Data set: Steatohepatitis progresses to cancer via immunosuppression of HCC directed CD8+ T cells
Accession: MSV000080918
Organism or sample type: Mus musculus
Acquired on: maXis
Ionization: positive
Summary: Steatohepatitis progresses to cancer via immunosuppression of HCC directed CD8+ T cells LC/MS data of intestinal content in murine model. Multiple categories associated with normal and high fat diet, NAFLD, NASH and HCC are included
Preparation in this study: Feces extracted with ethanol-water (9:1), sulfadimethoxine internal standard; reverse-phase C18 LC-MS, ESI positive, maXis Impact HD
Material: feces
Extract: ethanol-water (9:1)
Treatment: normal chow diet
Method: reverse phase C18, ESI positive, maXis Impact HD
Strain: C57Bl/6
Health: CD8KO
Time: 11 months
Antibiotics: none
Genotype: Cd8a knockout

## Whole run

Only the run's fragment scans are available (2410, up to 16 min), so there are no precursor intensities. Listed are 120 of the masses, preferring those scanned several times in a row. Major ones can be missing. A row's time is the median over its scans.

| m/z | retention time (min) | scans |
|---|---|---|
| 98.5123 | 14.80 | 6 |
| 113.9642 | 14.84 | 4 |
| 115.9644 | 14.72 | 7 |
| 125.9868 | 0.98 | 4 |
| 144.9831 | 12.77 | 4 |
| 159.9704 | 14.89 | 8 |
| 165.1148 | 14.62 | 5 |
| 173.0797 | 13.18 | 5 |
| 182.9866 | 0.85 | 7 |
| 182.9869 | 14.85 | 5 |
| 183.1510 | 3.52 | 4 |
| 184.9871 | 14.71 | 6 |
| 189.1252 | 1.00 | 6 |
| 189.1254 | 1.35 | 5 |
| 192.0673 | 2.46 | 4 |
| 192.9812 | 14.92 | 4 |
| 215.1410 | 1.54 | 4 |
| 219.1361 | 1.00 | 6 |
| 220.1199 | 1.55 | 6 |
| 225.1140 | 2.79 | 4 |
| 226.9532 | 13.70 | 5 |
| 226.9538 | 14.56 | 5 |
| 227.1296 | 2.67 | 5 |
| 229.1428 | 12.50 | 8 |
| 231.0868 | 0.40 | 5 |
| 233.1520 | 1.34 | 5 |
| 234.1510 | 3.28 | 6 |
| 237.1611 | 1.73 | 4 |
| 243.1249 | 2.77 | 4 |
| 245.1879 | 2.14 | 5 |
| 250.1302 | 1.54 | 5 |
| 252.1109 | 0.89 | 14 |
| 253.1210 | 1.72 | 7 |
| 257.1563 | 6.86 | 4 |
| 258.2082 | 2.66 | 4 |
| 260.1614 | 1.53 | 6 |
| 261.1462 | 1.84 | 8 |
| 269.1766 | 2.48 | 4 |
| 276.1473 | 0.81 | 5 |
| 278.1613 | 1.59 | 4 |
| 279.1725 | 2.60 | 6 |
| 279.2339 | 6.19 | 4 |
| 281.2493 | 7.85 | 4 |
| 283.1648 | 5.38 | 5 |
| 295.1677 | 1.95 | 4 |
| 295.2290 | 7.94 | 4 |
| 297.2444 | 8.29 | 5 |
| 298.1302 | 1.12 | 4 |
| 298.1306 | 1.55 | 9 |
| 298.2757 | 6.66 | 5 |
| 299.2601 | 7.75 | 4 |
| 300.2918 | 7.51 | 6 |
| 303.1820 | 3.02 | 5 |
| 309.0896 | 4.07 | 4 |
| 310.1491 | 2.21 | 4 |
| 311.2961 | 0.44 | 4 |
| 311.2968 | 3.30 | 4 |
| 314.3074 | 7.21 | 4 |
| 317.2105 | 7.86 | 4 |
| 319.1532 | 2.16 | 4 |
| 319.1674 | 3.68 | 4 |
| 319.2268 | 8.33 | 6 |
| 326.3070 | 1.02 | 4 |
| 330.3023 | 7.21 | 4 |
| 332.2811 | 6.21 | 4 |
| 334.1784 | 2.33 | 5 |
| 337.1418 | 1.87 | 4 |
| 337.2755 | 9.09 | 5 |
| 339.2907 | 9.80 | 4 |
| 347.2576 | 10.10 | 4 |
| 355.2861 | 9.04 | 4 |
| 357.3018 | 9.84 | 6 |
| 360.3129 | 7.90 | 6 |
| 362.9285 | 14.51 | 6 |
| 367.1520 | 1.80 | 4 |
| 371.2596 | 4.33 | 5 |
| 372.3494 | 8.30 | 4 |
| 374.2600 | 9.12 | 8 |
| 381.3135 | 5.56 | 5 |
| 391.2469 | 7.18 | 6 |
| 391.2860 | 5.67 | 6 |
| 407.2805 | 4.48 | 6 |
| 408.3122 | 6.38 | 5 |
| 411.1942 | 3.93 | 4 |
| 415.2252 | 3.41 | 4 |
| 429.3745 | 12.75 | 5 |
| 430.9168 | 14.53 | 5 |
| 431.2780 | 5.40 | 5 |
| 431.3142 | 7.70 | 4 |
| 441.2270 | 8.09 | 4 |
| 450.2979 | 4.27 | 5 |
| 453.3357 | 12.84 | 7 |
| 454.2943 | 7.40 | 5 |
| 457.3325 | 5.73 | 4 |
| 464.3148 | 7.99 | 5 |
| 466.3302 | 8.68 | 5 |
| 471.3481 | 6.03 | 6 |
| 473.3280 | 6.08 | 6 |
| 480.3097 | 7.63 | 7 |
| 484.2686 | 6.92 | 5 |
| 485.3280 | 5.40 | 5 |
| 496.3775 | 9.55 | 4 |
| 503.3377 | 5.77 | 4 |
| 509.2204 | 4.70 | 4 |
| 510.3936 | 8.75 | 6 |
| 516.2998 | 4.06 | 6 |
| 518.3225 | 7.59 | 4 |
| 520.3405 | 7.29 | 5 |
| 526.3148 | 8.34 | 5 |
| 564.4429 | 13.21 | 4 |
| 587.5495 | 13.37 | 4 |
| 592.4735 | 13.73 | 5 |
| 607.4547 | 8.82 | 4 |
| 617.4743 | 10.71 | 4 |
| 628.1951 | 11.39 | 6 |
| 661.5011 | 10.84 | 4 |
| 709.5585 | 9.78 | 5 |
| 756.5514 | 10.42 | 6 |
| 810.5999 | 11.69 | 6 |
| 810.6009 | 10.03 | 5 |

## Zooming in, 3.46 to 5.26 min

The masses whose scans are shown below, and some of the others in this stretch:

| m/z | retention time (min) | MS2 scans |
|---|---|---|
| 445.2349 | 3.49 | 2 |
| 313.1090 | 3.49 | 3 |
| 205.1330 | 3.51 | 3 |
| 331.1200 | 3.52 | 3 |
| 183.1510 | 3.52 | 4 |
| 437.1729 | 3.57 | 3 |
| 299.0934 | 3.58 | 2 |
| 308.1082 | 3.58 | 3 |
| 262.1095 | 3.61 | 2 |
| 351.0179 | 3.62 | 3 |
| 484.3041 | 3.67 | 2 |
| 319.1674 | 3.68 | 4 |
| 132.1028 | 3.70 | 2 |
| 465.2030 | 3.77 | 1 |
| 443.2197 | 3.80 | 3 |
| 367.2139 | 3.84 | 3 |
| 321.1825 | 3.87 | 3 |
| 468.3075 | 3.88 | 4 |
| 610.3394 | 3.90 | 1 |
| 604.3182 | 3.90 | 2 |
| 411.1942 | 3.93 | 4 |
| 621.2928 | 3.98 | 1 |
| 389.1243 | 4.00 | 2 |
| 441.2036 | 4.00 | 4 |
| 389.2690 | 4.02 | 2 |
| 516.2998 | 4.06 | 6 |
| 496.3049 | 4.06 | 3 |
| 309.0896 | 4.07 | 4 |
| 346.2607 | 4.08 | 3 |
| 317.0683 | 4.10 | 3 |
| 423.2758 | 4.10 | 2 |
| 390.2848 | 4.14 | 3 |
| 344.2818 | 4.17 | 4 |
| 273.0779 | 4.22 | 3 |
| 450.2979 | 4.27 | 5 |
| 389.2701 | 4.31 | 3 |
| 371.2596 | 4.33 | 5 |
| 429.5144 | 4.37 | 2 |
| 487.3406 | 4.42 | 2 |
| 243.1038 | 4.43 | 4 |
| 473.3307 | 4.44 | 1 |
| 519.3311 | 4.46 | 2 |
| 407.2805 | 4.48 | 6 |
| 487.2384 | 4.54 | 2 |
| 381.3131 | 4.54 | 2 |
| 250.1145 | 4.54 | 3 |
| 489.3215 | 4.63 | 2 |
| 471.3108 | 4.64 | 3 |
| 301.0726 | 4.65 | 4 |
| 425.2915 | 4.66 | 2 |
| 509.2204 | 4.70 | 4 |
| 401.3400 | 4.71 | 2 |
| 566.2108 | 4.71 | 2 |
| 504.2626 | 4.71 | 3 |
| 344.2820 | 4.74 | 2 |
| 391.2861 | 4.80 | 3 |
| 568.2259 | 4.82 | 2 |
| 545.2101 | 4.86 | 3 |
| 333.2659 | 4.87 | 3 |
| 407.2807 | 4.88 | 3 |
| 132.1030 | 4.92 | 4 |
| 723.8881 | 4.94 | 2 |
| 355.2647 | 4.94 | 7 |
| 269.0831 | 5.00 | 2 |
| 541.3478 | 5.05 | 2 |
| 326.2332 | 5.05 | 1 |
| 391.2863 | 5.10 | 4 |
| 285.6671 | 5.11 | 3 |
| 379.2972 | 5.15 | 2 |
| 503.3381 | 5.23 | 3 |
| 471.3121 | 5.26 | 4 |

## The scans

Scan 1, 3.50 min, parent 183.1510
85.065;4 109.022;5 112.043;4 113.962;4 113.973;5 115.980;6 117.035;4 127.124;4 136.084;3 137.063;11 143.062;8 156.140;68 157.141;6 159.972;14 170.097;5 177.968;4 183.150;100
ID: C10H19N2O+; most likely C10H18N2O as [M+H]+. No structure assigned. A better scan would help confirm this. Confidence 0.86.
Fragment ions:
85.065 C5H9O+
127.124 C7H15N2+
156.140 C9H18NO+
183.150 C10H19N2O+ (precursor)

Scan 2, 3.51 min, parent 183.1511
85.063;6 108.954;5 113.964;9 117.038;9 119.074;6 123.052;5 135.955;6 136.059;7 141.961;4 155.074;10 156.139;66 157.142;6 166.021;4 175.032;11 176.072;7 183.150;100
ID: C10H19N2O+; most likely C10H18N2O as [M+H]+. No structure assigned. A better scan would help confirm this. Confidence 0.88.
Fragment ions:
156.139 C9H18NO+
183.150 C10H19N2O+ (precursor)

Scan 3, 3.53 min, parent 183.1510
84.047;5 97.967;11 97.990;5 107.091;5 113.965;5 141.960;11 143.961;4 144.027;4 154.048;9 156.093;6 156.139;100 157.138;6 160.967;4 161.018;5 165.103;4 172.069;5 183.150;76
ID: C10H19N2O+; most likely C10H18N2O as [M+H]+. No structure assigned. A better scan would help confirm this. Confidence 0.86.
Fragment ions:
156.139 C9H18NO+
183.150 C10H19N2O+ (precursor)

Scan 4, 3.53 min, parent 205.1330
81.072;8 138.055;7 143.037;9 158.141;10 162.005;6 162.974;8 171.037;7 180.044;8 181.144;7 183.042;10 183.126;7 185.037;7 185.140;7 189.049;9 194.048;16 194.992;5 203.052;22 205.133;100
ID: Elutes with scan 1, and together they fit one molecule, C10H18N2O, as [M+H]+ there and [M+Na]+ here. So this ion is probably C10H18N2NaO+.

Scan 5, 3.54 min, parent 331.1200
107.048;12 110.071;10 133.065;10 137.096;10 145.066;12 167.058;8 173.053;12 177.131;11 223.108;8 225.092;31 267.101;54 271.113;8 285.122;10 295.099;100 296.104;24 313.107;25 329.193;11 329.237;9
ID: Best ion formula, uncertain: C18H19O6+. Confidence 0.64.
Fragment ions:
107.048 C7H7O+
133.065 C9H9O+
137.096 C9H13O+
145.066 C10H9O+
225.092 C15H13O2+
267.101 C17H15O3+
295.099 C18H15O4+
313.107 C18H17O5+

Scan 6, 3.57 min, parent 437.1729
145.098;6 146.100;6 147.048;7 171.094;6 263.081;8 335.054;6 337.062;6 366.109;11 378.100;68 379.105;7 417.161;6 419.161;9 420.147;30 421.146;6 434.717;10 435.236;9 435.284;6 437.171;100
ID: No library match. Formula candidates: C24H25N2O6+, score 0.67; C21H29N2O6S+, score 0.16; C19H30N2NaO6S+, score 0.09. Assuming C24H25N2O6+: fragment formulas: 421.146 C23H21N2O6+, 420.147 C24H22NO6+, 419.161 C24H23N2O5+, 378.100 C21H16NO6+, 335.054 C19H11O6+, 263.081 C16H11N2O2+, 171.094 C11H11N2+, 145.098 C6H13N2O2+. Precursor loses NH3 to 420.147, H2O to 419.161, C3H9N to 378.100.

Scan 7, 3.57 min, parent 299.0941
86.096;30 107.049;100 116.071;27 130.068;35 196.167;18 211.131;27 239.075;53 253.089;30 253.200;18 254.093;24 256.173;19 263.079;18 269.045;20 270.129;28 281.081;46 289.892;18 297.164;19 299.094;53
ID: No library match. No formula scored well. Precursor loses CH2O2 to 253.089, C2H4O2 to 239.075. By mass alone: 116.071 C5H10NO2+, 86.096 C5H12N+.

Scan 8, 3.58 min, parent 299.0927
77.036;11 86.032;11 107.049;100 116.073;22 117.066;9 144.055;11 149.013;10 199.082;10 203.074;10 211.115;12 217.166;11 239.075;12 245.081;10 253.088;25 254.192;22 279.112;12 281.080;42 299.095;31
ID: The ion is C17H15O5+. Confidence 0.91.
Fragment ions:
107.049 C7H7O+
245.081 C14H13O4+
253.088 C16H13O3+
281.080 C17H13O4+
299.095 C17H15O5+ (precursor)

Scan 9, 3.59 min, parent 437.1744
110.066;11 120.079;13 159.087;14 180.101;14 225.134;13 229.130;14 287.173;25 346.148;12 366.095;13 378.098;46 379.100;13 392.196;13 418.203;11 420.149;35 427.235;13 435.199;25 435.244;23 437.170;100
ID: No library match. No formula scored well. Precursor loses NH3 to 420.149, C3H9N to 378.098.

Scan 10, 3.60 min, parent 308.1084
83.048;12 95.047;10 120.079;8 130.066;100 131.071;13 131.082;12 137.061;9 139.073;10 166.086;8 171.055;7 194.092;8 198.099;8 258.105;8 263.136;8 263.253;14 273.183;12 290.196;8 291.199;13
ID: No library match. Formula candidates: C14H18N3O3S+, score 0.09.

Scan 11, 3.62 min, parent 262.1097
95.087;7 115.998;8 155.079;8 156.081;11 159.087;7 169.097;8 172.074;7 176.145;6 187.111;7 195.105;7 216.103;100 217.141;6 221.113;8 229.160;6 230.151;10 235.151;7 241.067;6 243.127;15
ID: Best ion formula, uncertain: C14H16NO4+. Confidence 0.53.
Fragment ions:
95.087 C7H11+
115.998 C3H2NO4+
156.081 C11H10N+
187.111 C13H15O+
216.103 C13H14NO2+

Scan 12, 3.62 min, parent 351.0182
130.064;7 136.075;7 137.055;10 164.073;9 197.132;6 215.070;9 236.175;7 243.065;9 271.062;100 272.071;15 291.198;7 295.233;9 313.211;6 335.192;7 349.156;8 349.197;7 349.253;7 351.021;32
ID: Best ion formula, uncertain: C15H11O8S+. A better scan would help confirm this. Confidence 0.77.
Fragment ions:
215.070 C13H11O3+
243.065 C14H11O4+
271.062 C15H11O5+
351.021 C15H11O8S+ (precursor)

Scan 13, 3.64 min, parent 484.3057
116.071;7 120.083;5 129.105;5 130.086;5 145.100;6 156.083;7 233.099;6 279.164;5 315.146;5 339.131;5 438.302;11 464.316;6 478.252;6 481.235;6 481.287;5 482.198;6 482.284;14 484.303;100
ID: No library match. No formula scored well. Precursor loses CH2O2 to 438.302. By mass alone: 116.071 C5H10NO2+.

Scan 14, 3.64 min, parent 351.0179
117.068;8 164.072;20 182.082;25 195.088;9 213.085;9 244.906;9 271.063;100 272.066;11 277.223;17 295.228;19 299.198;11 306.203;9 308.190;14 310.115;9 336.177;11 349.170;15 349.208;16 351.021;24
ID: Best ion formula, uncertain: C15H11O8S+. A better scan would help confirm this.

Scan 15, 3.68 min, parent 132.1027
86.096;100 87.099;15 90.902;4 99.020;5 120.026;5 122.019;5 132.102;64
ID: Tentatively Leucine, CC(C)CC(N)C(=O)O or a related isomer (C6H13NO2, [M+H]+). Confidence 0.54. Likely class: Carboxylic acids and derivatives. A better scan would help confirm this.
Fragment ions:
86.096 C5H12N+
132.102 C6H14NO2+ (precursor)

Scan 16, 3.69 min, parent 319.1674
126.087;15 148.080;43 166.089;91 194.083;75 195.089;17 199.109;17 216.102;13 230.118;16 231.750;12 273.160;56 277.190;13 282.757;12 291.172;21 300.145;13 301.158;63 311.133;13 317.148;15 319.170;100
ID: Best ion formula, uncertain: C17H23N2O4+. Confidence 0.58.
Fragment ions:
194.083 C10H12NO3+
199.109 C9H15N2O3+
216.102 C13H14NO2+
230.118 C14H16NO2+
273.160 C16H21N2O2+
291.172 C16H23N2O3+
301.158 C17H21N2O3+
319.170 C17H23N2O4+ (precursor)
Candidates for C17H22N2O4 [M+H]+, with the chance of each:
CCc1c(Cc2[nH]c(C(=O)O)c(C)c2CC)[nH]c(C(=O)O)c1C, p=38%
none of these, p=62%

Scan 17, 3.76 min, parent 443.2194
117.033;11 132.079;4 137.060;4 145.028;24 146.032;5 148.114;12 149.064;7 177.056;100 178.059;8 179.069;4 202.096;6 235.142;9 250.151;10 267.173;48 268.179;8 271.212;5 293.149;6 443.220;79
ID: The ion is C24H31N2O6+. Confidence 0.95. Likely class: Cinnamic acids and derivatives.
Fragment ions:
117.033 C8H5O+
137.060 C8H9O2+
145.028 C9H5O2+
148.114 C10H14N+
177.056 C10H9O3+
179.069 C10H11O3+
293.149 C15H21N2O4+
443.220 C24H31N2O6+ (precursor)

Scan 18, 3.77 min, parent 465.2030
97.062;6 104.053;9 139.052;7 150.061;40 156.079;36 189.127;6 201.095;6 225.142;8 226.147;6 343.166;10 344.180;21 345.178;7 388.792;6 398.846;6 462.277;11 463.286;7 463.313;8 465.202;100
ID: C24H30N2NaO6+; most likely C24H30N2O6 as [M+Na]+. No structure assigned. This ion alone may not settle the call. Confidence 0.86.
Fragment ions:
97.062 C4H10NaO+
156.079 C9H11NNa+
225.142 C15H17N2+
345.178 C17H26N2NaO4+
465.202 C24H30N2NaO6+ (precursor)

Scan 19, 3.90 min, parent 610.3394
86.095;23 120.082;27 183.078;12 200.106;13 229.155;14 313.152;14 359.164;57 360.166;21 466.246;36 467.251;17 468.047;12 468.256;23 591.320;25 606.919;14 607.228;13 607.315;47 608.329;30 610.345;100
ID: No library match. No formula scored well. By mass alone: 86.095 C5H12N+.

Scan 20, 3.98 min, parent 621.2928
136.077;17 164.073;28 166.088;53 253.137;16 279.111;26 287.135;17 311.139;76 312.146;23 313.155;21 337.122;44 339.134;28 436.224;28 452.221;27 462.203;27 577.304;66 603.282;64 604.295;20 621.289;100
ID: C33H41N4O8+; most likely C33H40N4O8 as [M+H]+. No structure assigned. Confidence 0.94.
Fragment ions:
136.077 C8H10NO+
166.088 C9H12NO2+
253.137 C16H17N2O+
287.135 C11H19N4O5+
312.146 C15H22NO6+
577.304 C32H41N4O6+
603.282 C33H39N4O7+
621.289 C33H41N4O8+ (precursor)

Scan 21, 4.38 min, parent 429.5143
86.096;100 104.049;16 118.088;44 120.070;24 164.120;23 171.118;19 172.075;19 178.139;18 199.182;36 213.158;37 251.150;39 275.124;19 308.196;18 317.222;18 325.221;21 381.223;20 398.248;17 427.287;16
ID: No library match. No formula scored well. By mass alone: 118.088 C5H12NO2+, 86.096 C5H12N+.

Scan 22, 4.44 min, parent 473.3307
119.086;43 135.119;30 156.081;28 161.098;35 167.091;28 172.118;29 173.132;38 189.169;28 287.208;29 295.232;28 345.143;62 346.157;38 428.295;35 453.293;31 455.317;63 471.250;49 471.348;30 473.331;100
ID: The ion is C29H45O5+. A better scan would help confirm this.

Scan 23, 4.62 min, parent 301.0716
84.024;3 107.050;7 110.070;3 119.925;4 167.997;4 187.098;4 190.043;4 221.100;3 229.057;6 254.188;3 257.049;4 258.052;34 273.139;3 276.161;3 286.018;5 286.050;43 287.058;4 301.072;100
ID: The ion is C16H13O6+. Confidence 0.99. Likely class: Flavonoids.
Fragment ions:
107.050 C7H7O+
287.058 C15H11O6+
301.072 C16H13O6+ (precursor)

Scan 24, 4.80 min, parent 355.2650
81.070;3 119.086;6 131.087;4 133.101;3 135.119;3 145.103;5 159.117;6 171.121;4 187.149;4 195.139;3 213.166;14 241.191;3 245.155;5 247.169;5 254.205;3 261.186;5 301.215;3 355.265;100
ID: The ion is C24H35O2+. Confidence 0.99. Likely class: Steroids and steroid derivatives. May be an in-source fragment.
Fragment ions:
81.070 C6H9+
119.086 C9H11+
131.087 C10H11+
133.101 C10H13+
145.103 C11H13+
159.117 C12H15+
187.149 C14H19+
195.139 C12H19O2+
213.166 C16H21+
245.155 C16H21O2+
247.169 C16H23O2+
261.186 C17H25O2+
301.215 C20H29O2+
355.265 C24H35O2+ (precursor)

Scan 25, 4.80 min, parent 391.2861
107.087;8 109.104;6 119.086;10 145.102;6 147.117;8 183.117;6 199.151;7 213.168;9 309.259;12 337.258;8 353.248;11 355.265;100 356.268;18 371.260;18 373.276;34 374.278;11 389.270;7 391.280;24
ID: The ion is C24H39O4+. Confidence 1.00. Likely class: Steroids and steroid derivatives.
Fragment ions:
107.087 C8H11+
119.086 C9H11+
145.102 C11H13+
147.117 C11H15+
183.117 C14H15+
309.259 C23H33+
355.265 C24H35O2+
373.276 C24H37O3+

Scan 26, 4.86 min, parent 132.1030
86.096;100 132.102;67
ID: C6H14NO2+; most likely C6H13NO2 as [M+H]+. No structure assigned. Confidence 0.98.
Fragment ions:
86.096 C5H12N+
132.102 C6H14NO2+ (precursor)
Candidates for C6H13NO2 [M+H]+, with the chance of each:
Leucine, CC(C)CC(N)C(=O)O, p=15%
Isoleucine, CCC(C)C(N)C(=O)O, p=4%
none of these, p=81%

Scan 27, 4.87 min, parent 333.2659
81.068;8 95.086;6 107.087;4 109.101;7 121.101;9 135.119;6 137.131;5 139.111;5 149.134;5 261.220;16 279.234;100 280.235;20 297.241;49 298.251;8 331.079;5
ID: C18H37O5+; most likely C18H36O5 as [M+H]+. No structure assigned. Confidence 0.96. Likely class: Fatty Acyls.
Fragment ions:
95.086 C7H11+
107.087 C8H11+
109.101 C8H13+
121.101 C9H13+
135.119 C10H15+
137.131 C10H17+
139.111 C9H15O+
149.134 C11H17+
261.220 C18H29O+
279.234 C18H31O2+
297.241 C18H33O3+

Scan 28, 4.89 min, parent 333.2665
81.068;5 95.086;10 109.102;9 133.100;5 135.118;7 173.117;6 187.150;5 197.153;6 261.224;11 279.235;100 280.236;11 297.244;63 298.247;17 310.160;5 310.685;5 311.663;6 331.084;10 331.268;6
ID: C18H37O5+; most likely C18H36O5 as [M+H]+. No structure assigned. Confidence 0.94. Likely class: Fatty Acyls.
Fragment ions:
95.086 C7H11+
109.102 C8H13+
133.100 C10H13+
135.118 C10H15+
173.117 C9H17O3+
261.224 C18H29O+
279.235 C18H31O2+
297.244 C18H33O3+

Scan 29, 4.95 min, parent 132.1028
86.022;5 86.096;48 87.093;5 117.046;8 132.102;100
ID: C6H14NO2+; most likely C6H13NO2 as [M+H]+. No structure assigned. Confidence 0.95. Likely class: Carboxylic acids and derivatives.
Fragment ions:
86.096 C5H12N+
132.102 C6H14NO2+ (precursor)
Candidates for C6H13NO2 [M+H]+, with the chance of each:
Isoleucine, CCC(C)C(N)C(=O)O, p=30%
Leucine, CC(C)CC(N)C(=O)O, p=5%
none of these, p=65%

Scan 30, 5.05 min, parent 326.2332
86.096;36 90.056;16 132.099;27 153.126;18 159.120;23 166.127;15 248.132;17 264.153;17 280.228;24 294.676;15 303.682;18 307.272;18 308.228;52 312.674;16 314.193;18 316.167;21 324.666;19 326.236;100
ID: Best ion formula, uncertain: C18H32NO4+. Some main peaks are unassigned, so the spectrum may be mixed.

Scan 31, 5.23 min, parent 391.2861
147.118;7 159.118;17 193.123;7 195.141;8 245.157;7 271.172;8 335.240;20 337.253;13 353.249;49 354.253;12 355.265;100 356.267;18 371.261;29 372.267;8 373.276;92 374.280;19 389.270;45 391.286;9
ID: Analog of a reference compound (CCC(CO)OC(=O)CCC(C)C1CCC2C3C(=O)CC4CC(O)CCC4(C)C3CC(O)C12C); mass difference -88.0524, -C4H8O2. 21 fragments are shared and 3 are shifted. Formula C24H38O4, [M+H]+. The scaffold is a hypothesis.
Fragment ions:
147.118 C11H15+
159.118 C12H15+
245.157 C16H21O2+
337.253 C24H33O+
355.265 C24H35O2+
373.276 C24H37O3+
391.286 C24H39O4+ (precursor)

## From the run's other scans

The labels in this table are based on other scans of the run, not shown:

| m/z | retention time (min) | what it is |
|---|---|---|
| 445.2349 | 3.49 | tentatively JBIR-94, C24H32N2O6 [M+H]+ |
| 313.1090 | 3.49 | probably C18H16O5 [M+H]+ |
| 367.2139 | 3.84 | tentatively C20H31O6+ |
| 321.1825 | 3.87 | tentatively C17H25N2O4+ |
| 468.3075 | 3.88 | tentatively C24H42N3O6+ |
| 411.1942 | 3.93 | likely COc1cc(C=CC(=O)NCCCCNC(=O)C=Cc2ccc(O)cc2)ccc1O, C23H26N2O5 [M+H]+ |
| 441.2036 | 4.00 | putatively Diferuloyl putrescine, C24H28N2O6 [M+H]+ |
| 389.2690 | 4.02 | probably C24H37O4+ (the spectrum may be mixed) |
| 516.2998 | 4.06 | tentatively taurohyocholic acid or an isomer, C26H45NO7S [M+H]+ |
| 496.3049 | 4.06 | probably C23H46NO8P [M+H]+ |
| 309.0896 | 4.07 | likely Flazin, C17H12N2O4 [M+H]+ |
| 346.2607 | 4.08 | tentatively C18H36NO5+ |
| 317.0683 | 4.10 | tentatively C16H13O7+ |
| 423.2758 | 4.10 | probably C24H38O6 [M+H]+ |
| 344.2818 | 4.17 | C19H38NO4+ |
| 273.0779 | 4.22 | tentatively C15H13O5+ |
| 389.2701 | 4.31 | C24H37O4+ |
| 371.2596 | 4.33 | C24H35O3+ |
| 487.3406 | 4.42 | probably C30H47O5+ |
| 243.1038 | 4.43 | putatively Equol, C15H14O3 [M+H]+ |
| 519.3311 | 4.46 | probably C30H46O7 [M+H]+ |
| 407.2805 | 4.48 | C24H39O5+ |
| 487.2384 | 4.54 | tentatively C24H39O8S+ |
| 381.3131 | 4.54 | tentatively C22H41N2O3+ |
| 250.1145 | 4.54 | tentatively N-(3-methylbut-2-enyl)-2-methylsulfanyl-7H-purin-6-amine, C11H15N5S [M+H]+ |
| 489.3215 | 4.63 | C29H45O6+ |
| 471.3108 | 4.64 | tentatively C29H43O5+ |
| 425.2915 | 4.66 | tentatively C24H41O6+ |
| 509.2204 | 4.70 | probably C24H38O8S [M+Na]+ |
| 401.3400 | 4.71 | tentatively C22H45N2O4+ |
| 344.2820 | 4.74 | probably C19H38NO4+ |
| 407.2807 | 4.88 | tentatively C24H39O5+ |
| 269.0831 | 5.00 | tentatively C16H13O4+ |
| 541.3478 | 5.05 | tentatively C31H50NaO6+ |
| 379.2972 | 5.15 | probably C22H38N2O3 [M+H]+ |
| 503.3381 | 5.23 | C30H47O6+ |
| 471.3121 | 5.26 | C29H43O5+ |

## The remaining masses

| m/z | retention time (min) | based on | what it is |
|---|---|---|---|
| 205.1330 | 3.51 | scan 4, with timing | probably [M+Na]+ of the molecule that gives 183.1510 (C10H18N2O) |
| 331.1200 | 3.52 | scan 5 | tentatively C18H19O6+ |
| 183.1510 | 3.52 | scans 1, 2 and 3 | probably C10H18N2O [M+H]+ |
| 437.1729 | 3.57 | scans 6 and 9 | not assigned |
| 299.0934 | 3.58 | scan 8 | C17H15O5+ |
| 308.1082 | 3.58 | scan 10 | not assigned |
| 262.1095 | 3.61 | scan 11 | tentatively C14H16NO4+ |
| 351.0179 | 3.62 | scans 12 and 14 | tentatively C15H11O8S+ |
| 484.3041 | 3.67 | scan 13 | not assigned |
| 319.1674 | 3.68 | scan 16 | tentatively C17H23N2O4+ |
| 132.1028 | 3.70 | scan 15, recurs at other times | tentatively Leucine or an isomer, C6H13NO2 [M+H]+ (perhaps background, or a peak's tail) |
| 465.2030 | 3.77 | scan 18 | probably C24H30N2O6 [M+Na]+ |
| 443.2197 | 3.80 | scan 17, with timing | probably [M+H]+ of the molecule that gives 465.2030 (C24H30N2O6) |
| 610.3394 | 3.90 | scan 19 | not assigned |
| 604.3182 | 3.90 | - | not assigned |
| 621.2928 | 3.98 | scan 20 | probably C33H40N4O8 [M+H]+ |
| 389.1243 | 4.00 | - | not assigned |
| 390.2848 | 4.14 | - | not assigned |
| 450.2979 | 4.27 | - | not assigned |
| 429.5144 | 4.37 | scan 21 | not assigned |
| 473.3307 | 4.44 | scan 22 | probably C29H45O5+ |
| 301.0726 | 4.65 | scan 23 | C16H13O6+ |
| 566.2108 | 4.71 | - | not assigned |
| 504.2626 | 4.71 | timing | probably [M+NH4]+ of the molecule that gives 509.2204 (C24H38O8S) |
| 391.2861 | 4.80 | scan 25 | C24H39O4+ |
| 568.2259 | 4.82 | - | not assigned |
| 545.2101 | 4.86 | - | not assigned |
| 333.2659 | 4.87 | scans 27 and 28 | probably C18H36O5 [M+H]+ |
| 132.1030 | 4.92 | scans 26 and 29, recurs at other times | probably C6H13NO2 [M+H]+ (perhaps background, or a peak's tail) |
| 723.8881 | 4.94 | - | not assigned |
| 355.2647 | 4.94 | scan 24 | C24H35O2+ |
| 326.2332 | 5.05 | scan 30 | tentatively C18H32NO4+ (the spectrum may be mixed) |
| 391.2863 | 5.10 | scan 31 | probably C24H38O4 [M+H]+ |
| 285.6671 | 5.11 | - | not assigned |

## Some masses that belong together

- At 3.52 min, 2 masses probably come from one molecule, C10H18N2O: 183.1510 [M+H]+ and 205.1330 [M+Na]+.
- At 3.77 min, 2 masses probably come from one molecule, C24H30N2O6: 465.2030 [M+Na]+ and 443.2197 [M+H]+.
- At 4.70 min, 2 masses probably come from one molecule, C24H38O8S: 509.2204 [M+Na]+ and 504.2626 [M+NH4]+.